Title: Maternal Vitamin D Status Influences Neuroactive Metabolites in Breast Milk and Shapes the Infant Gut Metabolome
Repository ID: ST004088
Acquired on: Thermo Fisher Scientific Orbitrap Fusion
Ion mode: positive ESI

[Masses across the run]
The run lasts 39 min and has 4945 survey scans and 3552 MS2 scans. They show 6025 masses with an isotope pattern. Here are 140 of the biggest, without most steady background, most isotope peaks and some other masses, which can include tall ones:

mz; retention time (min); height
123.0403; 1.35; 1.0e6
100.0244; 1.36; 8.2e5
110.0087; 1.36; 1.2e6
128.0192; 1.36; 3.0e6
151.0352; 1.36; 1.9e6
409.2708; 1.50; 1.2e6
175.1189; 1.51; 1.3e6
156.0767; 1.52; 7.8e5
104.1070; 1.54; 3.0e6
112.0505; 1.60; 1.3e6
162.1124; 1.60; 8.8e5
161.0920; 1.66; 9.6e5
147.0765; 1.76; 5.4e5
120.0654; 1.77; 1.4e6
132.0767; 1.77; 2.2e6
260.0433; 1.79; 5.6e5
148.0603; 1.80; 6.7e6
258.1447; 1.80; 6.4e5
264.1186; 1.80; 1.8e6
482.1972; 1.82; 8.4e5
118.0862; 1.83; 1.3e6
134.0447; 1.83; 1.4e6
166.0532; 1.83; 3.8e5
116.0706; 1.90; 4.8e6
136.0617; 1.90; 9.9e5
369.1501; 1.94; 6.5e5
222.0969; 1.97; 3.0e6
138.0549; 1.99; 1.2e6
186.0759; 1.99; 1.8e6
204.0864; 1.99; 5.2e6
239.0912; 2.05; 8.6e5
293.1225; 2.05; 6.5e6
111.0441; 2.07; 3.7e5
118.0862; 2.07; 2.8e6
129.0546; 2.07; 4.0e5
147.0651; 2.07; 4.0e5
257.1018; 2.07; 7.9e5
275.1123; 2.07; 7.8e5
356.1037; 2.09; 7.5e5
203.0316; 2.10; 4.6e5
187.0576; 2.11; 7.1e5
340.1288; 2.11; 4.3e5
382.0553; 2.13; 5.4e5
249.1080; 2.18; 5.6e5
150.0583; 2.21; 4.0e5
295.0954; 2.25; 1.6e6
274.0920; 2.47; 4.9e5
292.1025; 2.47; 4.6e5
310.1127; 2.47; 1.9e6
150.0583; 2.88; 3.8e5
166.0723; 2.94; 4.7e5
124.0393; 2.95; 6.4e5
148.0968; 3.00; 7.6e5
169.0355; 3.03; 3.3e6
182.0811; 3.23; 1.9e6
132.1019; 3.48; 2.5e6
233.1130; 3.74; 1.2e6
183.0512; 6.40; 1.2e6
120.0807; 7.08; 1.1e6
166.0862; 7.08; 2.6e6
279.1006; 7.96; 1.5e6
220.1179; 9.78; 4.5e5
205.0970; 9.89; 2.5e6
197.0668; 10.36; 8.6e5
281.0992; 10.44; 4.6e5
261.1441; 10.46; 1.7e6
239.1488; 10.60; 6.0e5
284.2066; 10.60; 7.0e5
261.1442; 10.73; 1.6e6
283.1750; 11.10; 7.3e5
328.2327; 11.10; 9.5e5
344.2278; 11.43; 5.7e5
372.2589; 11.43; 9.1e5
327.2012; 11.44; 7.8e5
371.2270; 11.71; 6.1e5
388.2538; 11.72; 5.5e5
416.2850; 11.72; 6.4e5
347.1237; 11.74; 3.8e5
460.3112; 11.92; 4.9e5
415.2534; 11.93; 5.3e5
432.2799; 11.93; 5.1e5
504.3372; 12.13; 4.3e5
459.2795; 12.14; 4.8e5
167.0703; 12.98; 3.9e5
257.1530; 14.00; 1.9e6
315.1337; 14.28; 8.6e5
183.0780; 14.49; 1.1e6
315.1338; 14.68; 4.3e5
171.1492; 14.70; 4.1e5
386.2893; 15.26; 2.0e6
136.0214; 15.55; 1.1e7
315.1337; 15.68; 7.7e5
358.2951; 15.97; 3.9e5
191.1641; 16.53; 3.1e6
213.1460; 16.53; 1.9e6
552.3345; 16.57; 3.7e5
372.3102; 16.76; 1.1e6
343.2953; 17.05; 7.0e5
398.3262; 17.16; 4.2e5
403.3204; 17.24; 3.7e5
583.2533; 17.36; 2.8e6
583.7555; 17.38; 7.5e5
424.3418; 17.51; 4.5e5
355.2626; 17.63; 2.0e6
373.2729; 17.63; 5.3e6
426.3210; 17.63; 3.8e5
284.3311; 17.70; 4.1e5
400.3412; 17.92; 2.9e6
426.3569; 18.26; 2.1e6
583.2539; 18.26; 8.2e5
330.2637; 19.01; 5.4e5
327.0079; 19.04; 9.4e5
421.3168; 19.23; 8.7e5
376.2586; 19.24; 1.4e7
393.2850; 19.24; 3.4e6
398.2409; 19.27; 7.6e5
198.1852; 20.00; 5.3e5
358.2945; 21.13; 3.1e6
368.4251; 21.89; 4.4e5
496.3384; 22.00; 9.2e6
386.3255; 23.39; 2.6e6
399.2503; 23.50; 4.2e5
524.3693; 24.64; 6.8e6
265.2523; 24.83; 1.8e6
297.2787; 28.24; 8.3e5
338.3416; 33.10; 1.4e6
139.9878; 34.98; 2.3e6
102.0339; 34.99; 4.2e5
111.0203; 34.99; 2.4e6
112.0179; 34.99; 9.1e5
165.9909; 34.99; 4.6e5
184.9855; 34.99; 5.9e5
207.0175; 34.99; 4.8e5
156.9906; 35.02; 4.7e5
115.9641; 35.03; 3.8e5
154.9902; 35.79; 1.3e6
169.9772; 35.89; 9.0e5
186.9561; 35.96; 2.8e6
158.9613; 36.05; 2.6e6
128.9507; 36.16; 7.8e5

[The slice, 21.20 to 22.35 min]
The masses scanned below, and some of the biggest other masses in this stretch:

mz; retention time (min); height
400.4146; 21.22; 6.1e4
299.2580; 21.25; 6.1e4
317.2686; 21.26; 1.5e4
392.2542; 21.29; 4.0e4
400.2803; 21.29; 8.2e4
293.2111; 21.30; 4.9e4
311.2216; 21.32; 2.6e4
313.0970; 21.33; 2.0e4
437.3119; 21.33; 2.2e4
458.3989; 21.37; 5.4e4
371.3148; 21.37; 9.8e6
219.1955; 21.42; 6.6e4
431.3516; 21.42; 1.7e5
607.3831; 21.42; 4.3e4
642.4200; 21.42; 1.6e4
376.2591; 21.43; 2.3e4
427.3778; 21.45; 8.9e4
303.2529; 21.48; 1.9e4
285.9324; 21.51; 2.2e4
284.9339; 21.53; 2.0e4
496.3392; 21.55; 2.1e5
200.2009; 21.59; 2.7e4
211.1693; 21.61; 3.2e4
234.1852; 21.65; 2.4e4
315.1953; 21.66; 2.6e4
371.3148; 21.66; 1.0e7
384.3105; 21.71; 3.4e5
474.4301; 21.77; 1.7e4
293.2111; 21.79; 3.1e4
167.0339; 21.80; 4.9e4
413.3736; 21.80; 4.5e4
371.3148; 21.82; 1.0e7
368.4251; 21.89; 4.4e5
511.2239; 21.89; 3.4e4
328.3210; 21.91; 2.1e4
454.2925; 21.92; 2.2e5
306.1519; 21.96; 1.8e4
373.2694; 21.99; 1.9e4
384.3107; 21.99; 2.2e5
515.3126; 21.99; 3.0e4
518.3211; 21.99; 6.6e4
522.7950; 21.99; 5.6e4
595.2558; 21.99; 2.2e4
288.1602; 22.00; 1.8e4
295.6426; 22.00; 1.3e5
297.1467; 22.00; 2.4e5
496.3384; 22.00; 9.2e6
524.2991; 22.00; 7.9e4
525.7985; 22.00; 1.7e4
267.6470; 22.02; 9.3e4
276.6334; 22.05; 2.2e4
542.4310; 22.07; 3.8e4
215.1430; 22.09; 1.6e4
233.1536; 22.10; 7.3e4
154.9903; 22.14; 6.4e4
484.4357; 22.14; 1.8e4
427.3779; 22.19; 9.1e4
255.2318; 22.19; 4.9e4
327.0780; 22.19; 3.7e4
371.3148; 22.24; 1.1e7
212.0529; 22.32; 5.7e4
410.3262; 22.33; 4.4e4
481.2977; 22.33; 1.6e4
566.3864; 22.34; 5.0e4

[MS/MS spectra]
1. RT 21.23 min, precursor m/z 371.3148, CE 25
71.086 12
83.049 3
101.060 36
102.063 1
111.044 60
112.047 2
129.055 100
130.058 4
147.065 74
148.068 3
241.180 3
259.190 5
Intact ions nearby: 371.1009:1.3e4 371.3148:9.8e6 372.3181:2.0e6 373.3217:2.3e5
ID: Putatively Di(2-ethylhexyl) adipate (C22H42O4, [M+H]+): CCCCC(CC)COC(=O)CCCCC(=O)OCC(CC)CCCC.
Fragment ions:
  71.086: C5H11+
  83.049: C5H7O+
  101.060: C5H9O2+
  111.044: C6H7O2+
  129.055: C6H9O3+
  147.065: C6H11O4+
  241.180: C14H25O3+ from *C(=O)CCCCC(=O)OCC(CC)CCCC
  259.190: C14H27O4+ from *OC(=O)CCCCC(=O)OCC(CC)CCCC

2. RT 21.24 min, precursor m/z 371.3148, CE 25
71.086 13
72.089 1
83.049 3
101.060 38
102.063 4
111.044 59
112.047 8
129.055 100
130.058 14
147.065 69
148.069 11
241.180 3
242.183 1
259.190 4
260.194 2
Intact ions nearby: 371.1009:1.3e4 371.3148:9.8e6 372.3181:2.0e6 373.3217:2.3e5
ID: [M+H]+, C22H42O4, CCCCC(CC)COC(=O)CCCCC(=O)OCC(CC)CCCC, Di(2-ethylhexyl) adipate [level 2].
Fragment ions:
  71.086: C5H11+
  83.049: C5H7O+
  101.060: C5H9O2+
  111.044: C6H7O2+
  129.055: C6H9O3+
  147.065: C6H11O4+
  241.180: C14H25O3+ from *C(=O)CCCCC(=O)OCC(CC)CCCC
  259.190: C14H27O4+ from *OC(=O)CCCCC(=O)OCC(CC)CCCC

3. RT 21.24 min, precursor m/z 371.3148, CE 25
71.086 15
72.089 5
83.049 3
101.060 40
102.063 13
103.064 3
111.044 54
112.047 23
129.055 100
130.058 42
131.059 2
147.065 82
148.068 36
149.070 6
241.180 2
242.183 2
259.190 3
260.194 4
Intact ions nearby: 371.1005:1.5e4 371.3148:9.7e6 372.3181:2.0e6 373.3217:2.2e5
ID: Tentative: Di(2-ethylhexyl) adipate (C22H42O4, [M+H]+), CCCCC(CC)COC(=O)CCCCC(=O)OCC(CC)CCCC, or a close isomer.
Fragment ions:
  71.086: C5H11+
  83.049: C5H7O+
  101.060: C5H9O2+
  111.044: C6H7O2+
  129.055: C6H9O3+
  147.065: C6H11O4+
  241.180: C14H25O3+
  259.190: C14H27O4+

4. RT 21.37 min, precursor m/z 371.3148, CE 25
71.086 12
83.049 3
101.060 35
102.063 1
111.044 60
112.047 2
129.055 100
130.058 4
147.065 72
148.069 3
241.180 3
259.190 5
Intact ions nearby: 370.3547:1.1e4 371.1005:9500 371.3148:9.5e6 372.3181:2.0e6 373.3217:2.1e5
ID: C22H42O4, seen as [M+H]+. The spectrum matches Di(2-ethylhexyl) adipate, C(CCC)C(CC)COC(=O)CCCCC(=O)OCC(CC)CCCC (MSI level 2).
Fragment ions:
  71.086: C5H11+
  83.049: C5H7O+
  101.060: C5H9O2+
  111.044: C6H7O2+
  129.055: C6H9O3+
  147.065: C6H11O4+
  241.180: C14H25O3+ from *C(=O)CCCCC(=O)OCC(CC)CCCC
  259.190: C14H27O4+ from *OC(=O)CCCCC(=O)OCC(CC)CCCC

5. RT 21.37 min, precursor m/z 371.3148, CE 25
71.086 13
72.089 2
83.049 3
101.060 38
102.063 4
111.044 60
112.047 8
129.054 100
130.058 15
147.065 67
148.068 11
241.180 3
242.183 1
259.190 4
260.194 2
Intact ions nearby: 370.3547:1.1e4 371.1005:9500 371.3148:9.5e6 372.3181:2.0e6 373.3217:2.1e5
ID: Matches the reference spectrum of Di(2-ethylhexyl) adipate. Formula C22H42O4, ion [M+H]+, structure CCCCC(CC)COC(=O)CCCCC(=O)OCC(CC)CCCC.
Fragment ions:
  71.086: C5H11+
  83.049: C5H7O+
  101.060: C5H9O2+
  111.044: C6H7O2+
  129.054: C6H9O3+
  147.065: C6H11O4+
  241.180: C14H25O3+ from *C(=O)CCCCC(=O)OCC(CC)CCCC
  259.190: C14H27O4+ from *OC(=O)CCCCC(=O)OCC(CC)CCCC

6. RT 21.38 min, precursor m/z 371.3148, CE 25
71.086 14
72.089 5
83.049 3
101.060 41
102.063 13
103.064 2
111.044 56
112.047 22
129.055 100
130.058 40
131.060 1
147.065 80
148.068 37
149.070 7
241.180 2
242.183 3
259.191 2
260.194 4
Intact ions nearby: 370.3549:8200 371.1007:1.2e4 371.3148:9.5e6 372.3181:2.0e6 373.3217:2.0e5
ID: [M+H]+ of C22H42O4. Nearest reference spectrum Di(2-ethylhexyl) adipate, C(C)C(CCCC)COC(=O)CCCCC(=O)OCC(CC)CCCC; the fit is partial, so an isomer is as likely.
Fragment ions:
  71.086: C5H11+
  83.049: C5H7O+
  101.060: C5H9O2+
  111.044: C6H7O2+
  129.055: C6H9O3+
  147.065: C6H11O4+
  241.180: C14H25O3+
  259.191: C14H27O4+

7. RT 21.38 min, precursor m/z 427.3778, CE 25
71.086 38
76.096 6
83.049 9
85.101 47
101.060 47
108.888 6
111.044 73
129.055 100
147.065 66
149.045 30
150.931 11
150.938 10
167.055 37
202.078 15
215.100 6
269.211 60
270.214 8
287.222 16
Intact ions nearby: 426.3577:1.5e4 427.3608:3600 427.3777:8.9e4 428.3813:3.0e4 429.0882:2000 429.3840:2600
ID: Ion C26H51O4+, likely [M+H]+ of C26H50O4; structure open.
Fragment ions:
  71.086: C5H11+
  83.049: C5H7O+
  85.101: C6H13+
  101.060: C5H9O2+
  111.044: C6H7O2+
  129.055: C6H9O3+
  147.065: C6H11O4+
  269.211: C16H29O3+
  287.222: C16H31O4+
Chance of each structure for C26H50O4 [M+H]+:
  bis(8-methylnonyl) hexanedioate, CC(C)CCCCCCCOC(=O)CCCCC(=O)OCCCCCCCC(C)C (0.21)
  didecyl hexanedioate, CCCCCCCCCCOC(=O)CCCCC(=O)OCCCCCCCCCC (0.05)
  CC(C)CCCC(C)CCOC(=O)CCCCC(=O)OCCC(C)CCCC(C)C (in silico) (0.04)
  bis(5-methyl-2-propan-2-ylhexyl) hexanedioate, CC(C)CCC(COC(=O)CCCCC(=O)OCC(CCC(C)C)C(C)C)C(C)C (0.04)
  bis(2-ethyloctyl) hexanedioate, CCCCCCC(CC)COC(=O)CCCCC(=O)OCC(CC)CCCCCC (0.04)
  something else (0.62)

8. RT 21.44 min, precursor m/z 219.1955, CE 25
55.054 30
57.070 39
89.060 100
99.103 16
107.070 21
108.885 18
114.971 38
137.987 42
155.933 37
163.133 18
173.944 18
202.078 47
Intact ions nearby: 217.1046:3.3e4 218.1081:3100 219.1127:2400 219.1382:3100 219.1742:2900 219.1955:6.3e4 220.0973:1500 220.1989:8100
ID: Ion C12H27O3+, likely [M+H]+ of C12H26O3; structure open.

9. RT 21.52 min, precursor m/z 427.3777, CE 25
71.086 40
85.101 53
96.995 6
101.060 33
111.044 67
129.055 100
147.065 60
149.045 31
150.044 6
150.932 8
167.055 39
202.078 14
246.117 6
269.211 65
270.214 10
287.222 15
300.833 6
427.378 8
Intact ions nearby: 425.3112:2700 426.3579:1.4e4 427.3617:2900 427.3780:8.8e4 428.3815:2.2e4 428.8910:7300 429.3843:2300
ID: Ion C26H51O4+, likely [M+H]+ of C26H50O4; structure open.
Fragment ions:
  71.086: C5H11+
  85.101: C6H13+
  101.060: C5H9O2+
  111.044: C6H7O2+
  129.055: C6H9O3+
  147.065: C6H11O4+
  269.211: C16H29O3+
  287.222: C16H31O4+
  427.378: C26H51O4+ (precursor)
Chance of each structure for C26H50O4 [M+H]+:
  bis(8-methylnonyl) hexanedioate, CC(C)CCCCCCCOC(=O)CCCCC(=O)OCCCCCCCC(C)C (0.21)
  didecyl hexanedioate, CCCCCCCCCCOC(=O)CCCCC(=O)OCCCCCCCCCC (0.05)
  CC(C)CCCC(C)CCOC(=O)CCCCC(=O)OCCC(C)CCCC(C)C (in silico) (0.04)
  bis(5-methyl-2-propan-2-ylhexyl) hexanedioate, CC(C)CCC(COC(=O)CCCCC(=O)OCC(CCC(C)C)C(C)C)C(C)C (0.04)
  bis(2-ethyloctyl) hexanedioate, CCCCCCC(CC)COC(=O)CCCCC(=O)OCC(CC)CCCCCC (0.04)
  something else (0.62)

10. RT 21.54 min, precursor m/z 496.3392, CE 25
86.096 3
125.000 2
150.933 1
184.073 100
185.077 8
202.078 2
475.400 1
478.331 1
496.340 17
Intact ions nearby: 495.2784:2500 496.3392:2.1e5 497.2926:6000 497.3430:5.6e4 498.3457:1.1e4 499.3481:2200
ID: Ion formula C24H51NO7P+; adduct and structure open.
Fragment ions:
  184.073: C5H15NO4P+
  496.340: C24H51NO7P+ (precursor)

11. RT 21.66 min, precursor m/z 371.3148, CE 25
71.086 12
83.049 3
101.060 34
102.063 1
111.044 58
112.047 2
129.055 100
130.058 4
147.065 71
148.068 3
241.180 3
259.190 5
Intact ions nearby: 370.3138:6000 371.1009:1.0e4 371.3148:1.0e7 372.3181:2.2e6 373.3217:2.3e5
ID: C22H42O4, seen as [M+H]+. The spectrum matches Di(2-ethylhexyl) adipate, C(OC(=O)CCCCC(=O)OCC(CC)CCCC)C(CC)CCCC (MSI level 2).
Fragment ions:
  71.086: C5H11+
  83.049: C5H7O+
  101.060: C5H9O2+
  111.044: C6H7O2+
  129.055: C6H9O3+
  147.065: C6H11O4+
  241.180: C14H25O3+ from *C(=O)CCCCC(=O)OCC(CC)CCCC
  259.190: C14H27O4+ from *OC(=O)CCCCC(=O)OCC(CC)CCCC

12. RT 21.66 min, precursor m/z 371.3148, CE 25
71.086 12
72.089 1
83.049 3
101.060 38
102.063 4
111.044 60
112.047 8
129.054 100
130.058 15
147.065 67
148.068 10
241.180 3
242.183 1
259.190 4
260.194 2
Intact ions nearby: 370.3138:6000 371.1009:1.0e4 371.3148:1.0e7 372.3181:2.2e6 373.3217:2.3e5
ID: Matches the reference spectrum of Di(2-ethylhexyl) adipate. Formula C22H42O4, ion [M+H]+, structure CCCCC(CC)COC(=O)CCCCC(=O)OCC(CC)CCCC.
Fragment ions:
  71.086: C5H11+
  83.049: C5H7O+
  101.060: C5H9O2+
  111.044: C6H7O2+
  129.054: C6H9O3+
  147.065: C6H11O4+
  241.180: C14H25O3+ from *C(=O)CCCCC(=O)OCC(CC)CCCC
  259.190: C14H27O4+ from *OC(=O)CCCCC(=O)OCC(CC)CCCC

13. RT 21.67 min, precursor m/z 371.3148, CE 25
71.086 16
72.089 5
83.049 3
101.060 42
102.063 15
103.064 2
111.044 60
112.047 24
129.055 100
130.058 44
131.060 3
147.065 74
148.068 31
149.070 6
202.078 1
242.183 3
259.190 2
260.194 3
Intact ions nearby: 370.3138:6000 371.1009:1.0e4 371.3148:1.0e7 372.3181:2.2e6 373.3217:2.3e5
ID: Formula C22H42O4, ion [M+H]+. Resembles Di(2-ethylhexyl) adipate (C(CC)(CCCC)COC(=O)CCCCC(=O)OCC(CC)CCCC) but not peak for peak; possibly an isomer.
Fragment ions:
  71.086: C5H11+
  83.049: C5H7O+
  101.060: C5H9O2+
  111.044: C6H7O2+
  129.055: C6H9O3+
  147.065: C6H11O4+
  259.190: C14H27O4+

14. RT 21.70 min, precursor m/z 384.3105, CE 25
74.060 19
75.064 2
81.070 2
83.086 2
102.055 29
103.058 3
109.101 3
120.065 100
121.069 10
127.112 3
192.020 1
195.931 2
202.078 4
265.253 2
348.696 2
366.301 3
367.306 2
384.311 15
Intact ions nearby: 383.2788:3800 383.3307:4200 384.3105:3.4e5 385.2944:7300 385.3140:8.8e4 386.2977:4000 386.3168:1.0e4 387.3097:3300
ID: Lipid FA 18:1 amide of threonine (C22H41NO4, [M+H]+), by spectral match. The isomer FA 18:1 amide of homoserine fits about as well.
Fragment ions:
  74.060: C3H8NO+
  81.070: C6H9+
  83.086: C6H11+
  102.055: C4H8NO2+
  109.101: C8H13+
  120.065: C4H10NO3+
  265.253: C18H33O+
  366.301: C22H40NO3+ loss of H2O
  384.311: C22H42NO4+ (precursor)

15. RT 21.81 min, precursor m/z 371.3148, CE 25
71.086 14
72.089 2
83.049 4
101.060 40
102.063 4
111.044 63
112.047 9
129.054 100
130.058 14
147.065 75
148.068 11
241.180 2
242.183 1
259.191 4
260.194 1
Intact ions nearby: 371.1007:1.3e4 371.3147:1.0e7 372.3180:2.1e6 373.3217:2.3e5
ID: [M+H]+, C22H42O4, CCCCC(CC)COC(=O)CCCCC(=O)OCC(CC)CCCC, Di(2-ethylhexyl) adipate [level 2].
Fragment ions:
  71.086: C5H11+
  83.049: C5H7O+
  101.060: C5H9O2+
  111.044: C6H7O2+
  129.054: C6H9O3+
  147.065: C6H11O4+
  241.180: C14H25O3+ from *C(=O)CCCCC(=O)OCC(CC)CCCC
  259.191: C14H27O4+ from *OC(=O)CCCCC(=O)OCC(CC)CCCC

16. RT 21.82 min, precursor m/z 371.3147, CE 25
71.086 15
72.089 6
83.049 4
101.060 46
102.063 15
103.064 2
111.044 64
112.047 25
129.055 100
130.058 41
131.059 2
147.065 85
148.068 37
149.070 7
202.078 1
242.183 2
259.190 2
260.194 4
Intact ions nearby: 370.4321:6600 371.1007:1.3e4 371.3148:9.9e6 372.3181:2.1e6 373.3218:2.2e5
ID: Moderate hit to Di(2-ethylhexyl) adipate, CCCCC(CC)COC(=O)CCCCC(=O)OCC(CC)CCCC; C22H42O4 as [M+H]+. The formula is firmer than the structure.
Fragment ions:
  71.086: C5H11+
  83.049: C5H7O+
  101.060: C5H9O2+
  111.044: C6H7O2+
  129.055: C6H9O3+
  147.065: C6H11O4+
  259.190: C14H27O4+

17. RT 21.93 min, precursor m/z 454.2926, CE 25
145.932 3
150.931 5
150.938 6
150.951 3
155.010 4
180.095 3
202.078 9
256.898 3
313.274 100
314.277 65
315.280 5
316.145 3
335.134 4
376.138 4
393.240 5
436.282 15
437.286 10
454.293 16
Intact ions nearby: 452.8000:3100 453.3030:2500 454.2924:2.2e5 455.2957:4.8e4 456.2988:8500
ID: Lipid: LPE 16:0 (C21H44NO7P, [M+H]+). The spectrum gives chain length, not branching or attachment site.
Fragment ions:
  313.274: C19H37O3+
  393.240: C19H38O6P+ loss of C2H7NO
  436.282: C21H43NO6P+ loss of H2O
  454.293: C21H45NO7P+ (precursor)

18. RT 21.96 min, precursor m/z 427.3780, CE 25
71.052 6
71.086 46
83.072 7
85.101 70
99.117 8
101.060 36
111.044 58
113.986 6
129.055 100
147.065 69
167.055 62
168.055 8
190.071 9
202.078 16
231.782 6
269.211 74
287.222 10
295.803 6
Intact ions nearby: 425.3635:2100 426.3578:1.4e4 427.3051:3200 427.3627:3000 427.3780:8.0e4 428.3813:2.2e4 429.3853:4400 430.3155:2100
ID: Ion C26H51O4+, likely [M+H]+ of C26H50O4; structure open.
Fragment ions:
  71.086: C5H11+
  85.101: C6H13+
  99.117: C7H15+
  101.060: C5H9O2+
  111.044: C6H7O2+
  129.055: C6H9O3+
  147.065: C6H11O4+
  269.211: C16H29O3+
  287.222: C16H31O4+
Chance of each structure for C26H50O4 [M+H]+:
  bis(8-methylnonyl) hexanedioate, CC(C)CCCCCCCOC(=O)CCCCC(=O)OCCCCCCCC(C)C (0.21)
  didecyl hexanedioate, CCCCCCCCCCOC(=O)CCCCC(=O)OCCCCCCCCCC (0.05)
  CC(C)CCCC(C)CCOC(=O)CCCCC(=O)OCCC(C)CCCC(C)C (in silico) (0.04)
  bis(5-methyl-2-propan-2-ylhexyl) hexanedioate, CC(C)CCC(COC(=O)CCCCC(=O)OCC(CCC(C)C)C(C)C)C(C)C (0.04)
  bis(2-ethyloctyl) hexanedioate, CCCCCCC(CC)COC(=O)CCCCC(=O)OCC(CC)CCCCCC (0.04)
  something else (0.62)

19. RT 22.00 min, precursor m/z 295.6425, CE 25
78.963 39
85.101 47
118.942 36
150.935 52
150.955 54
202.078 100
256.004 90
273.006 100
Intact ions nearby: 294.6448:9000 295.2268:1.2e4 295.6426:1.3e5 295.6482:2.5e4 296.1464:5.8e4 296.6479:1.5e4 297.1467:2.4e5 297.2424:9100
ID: Likely multiply charged ion. Another ion of the same compound would help confirm this.

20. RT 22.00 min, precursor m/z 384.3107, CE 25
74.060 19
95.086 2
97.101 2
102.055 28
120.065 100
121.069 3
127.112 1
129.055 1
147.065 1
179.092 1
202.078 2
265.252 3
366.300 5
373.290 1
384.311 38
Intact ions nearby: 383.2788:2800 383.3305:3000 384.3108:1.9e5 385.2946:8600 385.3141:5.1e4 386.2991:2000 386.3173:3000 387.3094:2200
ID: Ion formula C22H42NO4+; adduct and structure open.
Fragment ions:
  74.060: C3H8NO+
  102.055: C4H8NO2+
  120.065: C4H10NO3+
  366.300: C22H40NO3+ loss of H2O
  384.311: C22H42NO4+ (precursor)

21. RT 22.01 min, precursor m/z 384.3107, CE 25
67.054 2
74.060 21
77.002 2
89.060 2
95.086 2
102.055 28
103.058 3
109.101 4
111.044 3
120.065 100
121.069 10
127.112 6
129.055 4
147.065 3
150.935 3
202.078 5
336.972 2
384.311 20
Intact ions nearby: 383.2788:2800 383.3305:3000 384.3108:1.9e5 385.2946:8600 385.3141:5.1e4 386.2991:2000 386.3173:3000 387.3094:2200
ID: Level 3: C22H41NO4 | [M+H]+ | FA 18:1 amide of threonine or isomer.
Fragment ions:
  67.054: C5H7+
  74.060: C3H8NO+
  95.086: C7H11+
  102.055: C4H8NO2+
  109.101: C8H13+
  120.065: C4H10NO3+
  384.311: C22H42NO4+ (precursor)

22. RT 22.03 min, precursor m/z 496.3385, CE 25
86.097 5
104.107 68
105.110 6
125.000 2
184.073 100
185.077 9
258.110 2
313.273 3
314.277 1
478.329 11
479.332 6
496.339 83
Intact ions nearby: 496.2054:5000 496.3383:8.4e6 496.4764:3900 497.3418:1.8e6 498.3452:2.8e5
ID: LPC 16:0, C24H50NO7P, [M+H]+; lysophosphatidylcholine by its class-specific fragments.
Fragment ions:
  86.097: C5H12N+
  104.107: C5H14NO+
  184.073: C5H15NO4P+
  478.329: C24H49NO6P+ loss of H2O
  496.339: C24H51NO7P+ (precursor)

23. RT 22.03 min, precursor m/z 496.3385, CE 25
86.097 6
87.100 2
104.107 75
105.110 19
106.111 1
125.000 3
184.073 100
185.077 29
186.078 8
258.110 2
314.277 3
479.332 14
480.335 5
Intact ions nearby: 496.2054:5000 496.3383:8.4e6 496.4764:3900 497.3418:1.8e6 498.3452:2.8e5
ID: Fragments are those of a lysophosphatidylcholine. Mass fits LPC 16:0, C24H50NO7P, as [M+H]+.
Fragment ions:
  86.097: C5H12N+
  104.107: C5H14NO+
  184.073: C5H15NO4P+

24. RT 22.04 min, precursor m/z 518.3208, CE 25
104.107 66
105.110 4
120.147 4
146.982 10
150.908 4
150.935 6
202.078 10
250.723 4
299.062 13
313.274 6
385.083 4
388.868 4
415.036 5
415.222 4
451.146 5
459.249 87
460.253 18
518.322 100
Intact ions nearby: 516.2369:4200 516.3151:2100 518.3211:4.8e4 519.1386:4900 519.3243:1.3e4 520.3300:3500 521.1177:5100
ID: Elutes with scan 22, and together they fit one molecule, C24H50NO7P, as [M+H]+ there and [M+Na]+ here. A weak lead: LPC 16:0, C24H50NO7P, [M+Na]+. A better scan would help confirm this.
Fragment ions:
  104.107: C5H14NO+
  146.982: C2H5NaO4P+
  313.274: C19H37O3+
  415.222: C19H37NaO6P+
  459.249: C21H41NaO7P+ loss of C3H9N
  518.322: C24H50NNaO7P+ (precursor)

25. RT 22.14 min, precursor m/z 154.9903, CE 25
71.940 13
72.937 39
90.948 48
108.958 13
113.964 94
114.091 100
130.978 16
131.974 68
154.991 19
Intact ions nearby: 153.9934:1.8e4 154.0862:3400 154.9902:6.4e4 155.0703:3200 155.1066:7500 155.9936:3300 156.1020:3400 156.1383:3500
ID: Likely inorganic or metal-containing ion.

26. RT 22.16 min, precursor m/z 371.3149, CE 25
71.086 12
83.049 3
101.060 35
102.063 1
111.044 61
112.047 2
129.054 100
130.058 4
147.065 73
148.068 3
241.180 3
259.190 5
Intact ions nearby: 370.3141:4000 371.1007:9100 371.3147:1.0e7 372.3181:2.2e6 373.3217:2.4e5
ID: [M+H]+, C22H42O4, CCCCC(CC)COC(=O)CCCCC(=O)OCC(CC)CCCC, Di(2-ethylhexyl) adipate [level 2].
Fragment ions:
  71.086: C5H11+
  83.049: C5H7O+
  101.060: C5H9O2+
  111.044: C6H7O2+
  129.054: C6H9O3+
  147.065: C6H11O4+
  241.180: C14H25O3+ from *C(=O)CCCCC(=O)OCC(CC)CCCC
  259.190: C14H27O4+ from *OC(=O)CCCCC(=O)OCC(CC)CCCC

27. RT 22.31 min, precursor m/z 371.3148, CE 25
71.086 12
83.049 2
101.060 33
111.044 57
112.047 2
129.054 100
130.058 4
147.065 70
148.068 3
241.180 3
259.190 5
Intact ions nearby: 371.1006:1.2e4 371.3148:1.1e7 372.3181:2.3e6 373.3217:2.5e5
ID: C22H42O4, seen as [M+H]+. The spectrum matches Di(2-ethylhexyl) adipate, CCCCC(CC)COC(=O)CCCCC(=O)OCC(CC)CCCC (MSI level 2).
Fragment ions:
  71.086: C5H11+
  83.049: C5H7O+
  101.060: C5H9O2+
  111.044: C6H7O2+
  129.054: C6H9O3+
  147.065: C6H11O4+
  241.180: C14H25O3+ from *C(=O)CCCCC(=O)OCC(CC)CCCC
  259.190: C14H27O4+ from *OC(=O)CCCCC(=O)OCC(CC)CCCC

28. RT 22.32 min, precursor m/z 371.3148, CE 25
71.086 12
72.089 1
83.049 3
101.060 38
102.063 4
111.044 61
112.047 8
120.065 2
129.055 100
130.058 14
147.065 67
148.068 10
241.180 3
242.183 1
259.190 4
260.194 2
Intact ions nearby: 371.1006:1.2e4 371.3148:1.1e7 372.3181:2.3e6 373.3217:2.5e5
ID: Di(2-ethylhexyl) adipate, C22H42O4, [M+H]+, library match (level 2). SMILES CCCCC(CC)COC(=O)CCCCC(=O)OCC(CC)CCCC.
Fragment ions:
  71.086: C5H11+
  83.049: C5H7O+
  101.060: C5H9O2+
  111.044: C6H7O2+
  129.055: C6H9O3+
  147.065: C6H11O4+
  241.180: C14H25O3+ from *C(=O)CCCCC(=O)OCC(CC)CCCC
  259.190: C14H27O4+ from *OC(=O)CCCCC(=O)OCC(CC)CCCC

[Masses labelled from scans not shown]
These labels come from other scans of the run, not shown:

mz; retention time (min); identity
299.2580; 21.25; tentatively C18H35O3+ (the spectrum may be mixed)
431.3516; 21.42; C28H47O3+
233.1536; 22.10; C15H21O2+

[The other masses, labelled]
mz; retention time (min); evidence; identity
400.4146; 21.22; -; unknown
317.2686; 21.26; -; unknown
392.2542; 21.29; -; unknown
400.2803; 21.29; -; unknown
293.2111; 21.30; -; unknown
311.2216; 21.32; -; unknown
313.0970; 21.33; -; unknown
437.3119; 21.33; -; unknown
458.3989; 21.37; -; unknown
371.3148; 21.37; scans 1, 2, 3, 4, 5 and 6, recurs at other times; putatively Di(2-ethylhexyl) adipate, C22H42O4 [M+H]+, usually a lab contaminant (perhaps background, or a peak's tail)
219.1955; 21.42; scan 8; probably C12H26O3 [M+H]+
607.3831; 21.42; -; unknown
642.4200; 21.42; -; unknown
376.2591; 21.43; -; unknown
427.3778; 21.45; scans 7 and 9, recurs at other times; probably C26H50O4 [M+H]+ (perhaps background, or a peak's tail)
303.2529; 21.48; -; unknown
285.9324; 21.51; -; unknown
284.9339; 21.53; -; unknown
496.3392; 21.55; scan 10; C24H51NO7P+
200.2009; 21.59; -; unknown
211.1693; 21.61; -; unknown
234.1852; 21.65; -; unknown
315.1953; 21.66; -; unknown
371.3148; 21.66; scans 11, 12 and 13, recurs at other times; putatively Di(2-ethylhexyl) adipate, C22H42O4 [M+H]+, usually a lab contaminant (perhaps background, or a peak's tail)
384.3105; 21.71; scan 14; putatively FA 18:1 amide of threonine or an isomer, C22H41NO4 [M+H]+
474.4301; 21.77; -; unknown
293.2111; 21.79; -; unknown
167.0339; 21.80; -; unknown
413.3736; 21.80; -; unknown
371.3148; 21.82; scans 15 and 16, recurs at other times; putatively Di(2-ethylhexyl) adipate, C22H42O4 [M+H]+, usually a lab contaminant (perhaps background, or a peak's tail)
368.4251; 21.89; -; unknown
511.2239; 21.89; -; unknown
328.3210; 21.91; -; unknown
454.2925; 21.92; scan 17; LPE 16:0, C21H44NO7P [M+H]+
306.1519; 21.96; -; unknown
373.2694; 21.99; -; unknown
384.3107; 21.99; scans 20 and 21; tentatively FA 18:1 amide of threonine or an isomer, C22H41NO4 [M+H]+
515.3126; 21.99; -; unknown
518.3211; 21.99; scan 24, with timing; probably [M+Na]+ of the molecule that gives 496.3384 (LPC 16:0)
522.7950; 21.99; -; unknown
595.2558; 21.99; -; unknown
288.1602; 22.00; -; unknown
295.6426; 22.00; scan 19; probably a multiply charged ion
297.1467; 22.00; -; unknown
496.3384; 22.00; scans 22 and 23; LPC 16:0, C24H50NO7P [M+H]+
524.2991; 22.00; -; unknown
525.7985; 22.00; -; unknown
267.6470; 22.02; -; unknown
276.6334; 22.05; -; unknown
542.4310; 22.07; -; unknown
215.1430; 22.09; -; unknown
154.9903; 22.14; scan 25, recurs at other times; probably an inorganic or metal-containing ion (perhaps background, or a peak's tail)
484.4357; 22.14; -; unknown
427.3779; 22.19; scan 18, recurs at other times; probably C26H50O4 [M+H]+ (perhaps background, or a peak's tail)
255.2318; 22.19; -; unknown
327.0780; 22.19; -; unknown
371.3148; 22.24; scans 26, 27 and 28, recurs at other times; putatively Di(2-ethylhexyl) adipate, C22H42O4 [M+H]+, usually a lab contaminant (perhaps background, or a peak's tail)
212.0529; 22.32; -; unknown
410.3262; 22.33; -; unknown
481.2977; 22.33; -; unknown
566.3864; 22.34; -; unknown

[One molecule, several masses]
- At 22.00 min, 2 masses probably come from one molecule, LPC 16:0 (C24H50NO7P): 496.3384 [M+H]+ and 518.3211 [M+Na]+.